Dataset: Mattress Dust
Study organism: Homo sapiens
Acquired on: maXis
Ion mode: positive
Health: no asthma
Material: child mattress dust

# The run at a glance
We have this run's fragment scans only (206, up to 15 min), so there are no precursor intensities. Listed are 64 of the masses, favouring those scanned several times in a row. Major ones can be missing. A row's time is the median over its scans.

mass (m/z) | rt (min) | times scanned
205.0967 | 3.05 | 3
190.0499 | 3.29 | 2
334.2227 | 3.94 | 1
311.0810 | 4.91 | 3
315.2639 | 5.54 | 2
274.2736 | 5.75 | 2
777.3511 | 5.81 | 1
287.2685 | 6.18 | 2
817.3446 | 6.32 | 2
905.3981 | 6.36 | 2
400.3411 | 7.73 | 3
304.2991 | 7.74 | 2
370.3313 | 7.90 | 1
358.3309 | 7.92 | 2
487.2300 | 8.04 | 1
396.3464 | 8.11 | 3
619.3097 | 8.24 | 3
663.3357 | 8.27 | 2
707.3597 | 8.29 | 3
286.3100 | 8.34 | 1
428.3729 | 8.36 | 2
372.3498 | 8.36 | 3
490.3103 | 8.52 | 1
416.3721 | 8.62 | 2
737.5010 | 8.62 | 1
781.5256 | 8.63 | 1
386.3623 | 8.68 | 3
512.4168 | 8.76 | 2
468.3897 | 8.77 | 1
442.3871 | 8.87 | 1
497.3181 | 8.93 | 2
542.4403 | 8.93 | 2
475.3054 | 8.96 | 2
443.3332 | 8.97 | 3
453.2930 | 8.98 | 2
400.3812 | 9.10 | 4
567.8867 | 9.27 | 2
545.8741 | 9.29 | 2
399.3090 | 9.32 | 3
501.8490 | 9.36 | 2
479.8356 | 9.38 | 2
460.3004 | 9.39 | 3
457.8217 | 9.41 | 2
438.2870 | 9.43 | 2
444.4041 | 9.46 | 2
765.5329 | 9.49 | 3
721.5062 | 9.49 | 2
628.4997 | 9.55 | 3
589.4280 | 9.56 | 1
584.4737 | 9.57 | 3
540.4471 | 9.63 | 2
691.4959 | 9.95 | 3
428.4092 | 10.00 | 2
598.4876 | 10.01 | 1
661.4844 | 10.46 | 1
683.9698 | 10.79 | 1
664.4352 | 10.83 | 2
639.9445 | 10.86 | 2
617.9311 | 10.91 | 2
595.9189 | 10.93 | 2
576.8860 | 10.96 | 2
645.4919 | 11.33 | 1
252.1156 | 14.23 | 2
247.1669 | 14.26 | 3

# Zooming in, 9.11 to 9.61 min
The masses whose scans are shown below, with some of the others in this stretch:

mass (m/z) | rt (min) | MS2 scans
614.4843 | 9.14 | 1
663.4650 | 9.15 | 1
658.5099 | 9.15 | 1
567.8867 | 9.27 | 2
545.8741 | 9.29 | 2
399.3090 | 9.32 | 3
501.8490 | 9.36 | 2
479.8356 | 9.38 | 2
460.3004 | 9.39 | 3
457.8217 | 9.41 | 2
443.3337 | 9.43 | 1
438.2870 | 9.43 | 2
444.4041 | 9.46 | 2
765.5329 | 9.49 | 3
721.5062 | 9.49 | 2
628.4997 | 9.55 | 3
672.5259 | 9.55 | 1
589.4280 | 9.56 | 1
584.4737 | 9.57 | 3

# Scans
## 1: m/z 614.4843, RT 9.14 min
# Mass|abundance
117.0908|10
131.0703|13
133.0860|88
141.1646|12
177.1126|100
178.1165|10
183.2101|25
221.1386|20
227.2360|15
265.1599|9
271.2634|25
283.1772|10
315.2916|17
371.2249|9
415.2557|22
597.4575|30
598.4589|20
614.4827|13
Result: [M+NH4]+ of C31H64O10; a weak lead is CCCCCCCCCCCCCOCCOCCOCCOCCOCCOCCOCCOCCOCCO or something close to it. Likely class: Organooxygen compounds.
Annotated peaks: m/z 117.0908 C6H13O2+ | m/z 131.0703 C6H11O3+ | m/z 141.1646 C10H21+ | m/z 183.2101 C13H27+ | m/z 221.1386 C10H21O5+ | m/z 227.2360 C15H31O+ | m/z 265.1599 C19H21O+ | m/z 271.2634 C17H35O2+ | m/z 371.2249 C16H35O9+ | m/z 415.2557 C18H39O10+ | m/z 597.4575 C31H65O10+ loss of NH3 | m/z 598.4589 C30H64NO10+ loss of CH4 | m/z 614.4827 C31H68NO10+ precursor
Possible structures for C31H64O10 [M+NH4]+ (probability): CCCCCCCCCCCCCOCCOCCOCCOCCOCCOCCOCCOCCOCCO, p=0.37 | CC(C)CCCCCCCCCCOCCOCCOCCOCCOCCOCCOCCOCCOCCO, p=0.06 | CCCCCCCCCCC(C)COCCOCCOCCOCCOCCOCCOCCOCCOCCO, p=0.04 | not listed, p=0.53

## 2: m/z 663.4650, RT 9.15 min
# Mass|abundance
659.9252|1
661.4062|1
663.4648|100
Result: Best ion formula, uncertain: C33H68NaO11+. Another ion of the same compound would help confirm this.

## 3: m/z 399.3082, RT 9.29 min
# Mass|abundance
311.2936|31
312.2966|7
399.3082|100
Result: [M+Na]+ of C21H44O5; a weak lead is 2-[2-[2-(2-tridecan-7-yloxyethoxy)ethoxy]ethoxy]ethanol, CCCCCCC(CCCCCC)OCCOCCOCCOCCO or something close to it. Likely class: Organooxygen compounds. Another ion of the same compound would help confirm this.
Annotated peaks: m/z 311.2936 C20H39O2+ | m/z 399.3082 C21H44NaO5+ precursor

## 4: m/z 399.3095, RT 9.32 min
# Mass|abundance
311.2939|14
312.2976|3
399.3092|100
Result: [M+Na]+ of C21H44O5; a weak lead is 2-[2-[2-(2-tridecan-7-yloxyethoxy)ethoxy]ethoxy]ethanol, CCCCCCC(CCCCCC)OCCOCCOCCOCCO or something close to it. Likely class: Organooxygen compounds. Another ion of the same compound would help confirm this.
Annotated peaks: m/z 311.2939 C20H39O2+ | m/z 399.3092 C21H44NaO5+ precursor

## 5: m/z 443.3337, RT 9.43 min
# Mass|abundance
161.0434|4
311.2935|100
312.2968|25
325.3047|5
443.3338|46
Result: Ion C23H48NaO6+, likely [M+Na]+ of C23H48O6; structure open. Likely class: Organooxygen compounds. Another ion of the same compound would help confirm this.
Annotated peaks: m/z 311.2935 C20H39O2+ | m/z 443.3338 C23H48NaO6+ precursor

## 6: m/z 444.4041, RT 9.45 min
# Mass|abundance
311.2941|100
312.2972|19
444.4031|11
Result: Best ion formula, uncertain: C26H54NO4+.
Annotated peaks: m/z 311.2941 C20H39O2+ | m/z 444.4031 C26H54NO4+ precursor
Possible structures for C26H54NO4 [M]+ (probability): CCCCCCCCCCCCCCCCCC(=O)OCC[N+](C)(C)CCOCCO (in silico), p=0.11 | not listed, p=0.89

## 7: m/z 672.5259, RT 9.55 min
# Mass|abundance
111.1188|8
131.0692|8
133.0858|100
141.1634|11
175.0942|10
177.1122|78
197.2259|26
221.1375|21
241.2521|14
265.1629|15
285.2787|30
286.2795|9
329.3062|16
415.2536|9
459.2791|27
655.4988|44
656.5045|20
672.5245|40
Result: [M+NH4]+ of C34H70O11; a weak lead is CCCCCCCCCCCCCCOCCOCCOCCOCCOCCOCCOCCOCCOCCOCCO or something close to it. Likely class: Organooxygen compounds.
Annotated peaks: m/z 131.0692 C6H11O3+ | m/z 141.1634 C10H21+ | m/z 197.2259 C14H29+ | m/z 221.1375 C10H21O5+ | m/z 241.2521 C16H33O+ | m/z 265.1629 C12H25O6+ | m/z 285.2787 C18H37O2+ | m/z 329.3062 C20H41O3+ | m/z 415.2536 C18H39O10+ | m/z 459.2791 C20H43O11+ | m/z 655.4988 C34H71O11+ loss of NH3 | m/z 672.5245 C34H74NO11+ precursor

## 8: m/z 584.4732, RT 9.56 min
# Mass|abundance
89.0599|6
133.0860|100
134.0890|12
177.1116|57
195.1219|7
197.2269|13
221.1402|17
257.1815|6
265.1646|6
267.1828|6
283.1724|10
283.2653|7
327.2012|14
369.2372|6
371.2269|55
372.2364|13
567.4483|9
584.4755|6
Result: Best ion formula, uncertain: C30H66NO9+. Likely class: Organooxygen compounds.
Annotated peaks: m/z 89.0599 C4H9O2+ | m/z 195.1219 C8H19O5+ | m/z 197.2269 C14H29+ | m/z 221.1402 C10H21O5+ | m/z 265.1646 C12H25O6+ | m/z 283.2653 C18H35O2+ | m/z 327.2012 C14H31O8+ | m/z 371.2269 C16H35O9+ | m/z 567.4483 C30H63O9+ loss of NH3 | m/z 584.4755 C30H66NO9+ precursor
Possible structures for C30H62O9 [M+NH4]+ (probability): CCCCCCCCCCCCCCOCCOCCOCCOCCOCCOCCOCCOCCO, p=0.47 | not listed, p=0.53

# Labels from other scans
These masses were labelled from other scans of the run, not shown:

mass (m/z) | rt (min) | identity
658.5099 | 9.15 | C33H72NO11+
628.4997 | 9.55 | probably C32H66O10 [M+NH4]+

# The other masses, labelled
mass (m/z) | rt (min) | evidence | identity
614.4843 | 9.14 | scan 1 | tentatively CCCCCCCCCCCCCOCCOCCOCCOCCOCCOCCOCCOCCOCCO or an isomer, C31H64O10 [M+NH4]+, usually a lab contaminant
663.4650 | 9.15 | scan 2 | tentatively C33H68NaO11+
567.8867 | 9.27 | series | probably an ethoxylated polymer, in a series with steps of C2H4O
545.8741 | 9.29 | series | probably an ethoxylated polymer, in a series with steps of C2H4O
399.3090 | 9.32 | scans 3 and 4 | tentatively 2-[2-[2-(2-tridecan-7-yloxyethoxy)ethoxy]ethoxy]ethanol or an isomer, C21H44O5 [M+Na]+, usually a lab contaminant
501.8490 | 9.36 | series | probably an ethoxylated polymer, in a series with steps of C2H4O
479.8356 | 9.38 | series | probably an ethoxylated polymer, in a series with steps of C2H4O
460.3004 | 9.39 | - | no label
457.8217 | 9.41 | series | probably an ethoxylated polymer, in a series with steps of C2H4O
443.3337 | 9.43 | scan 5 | probably C23H48O6 [M+Na]+
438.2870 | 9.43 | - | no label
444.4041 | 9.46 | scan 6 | tentatively C26H54NO4+
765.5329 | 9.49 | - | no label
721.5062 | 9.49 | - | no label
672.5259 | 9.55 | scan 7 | tentatively CCCCCCCCCCCCCCOCCOCCOCCOCCOCCOCCOCCOCCOCCOCCO or an isomer, C34H70O11 [M+NH4]+, usually a lab contaminant
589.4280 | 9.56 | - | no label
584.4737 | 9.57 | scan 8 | tentatively C30H66NO9+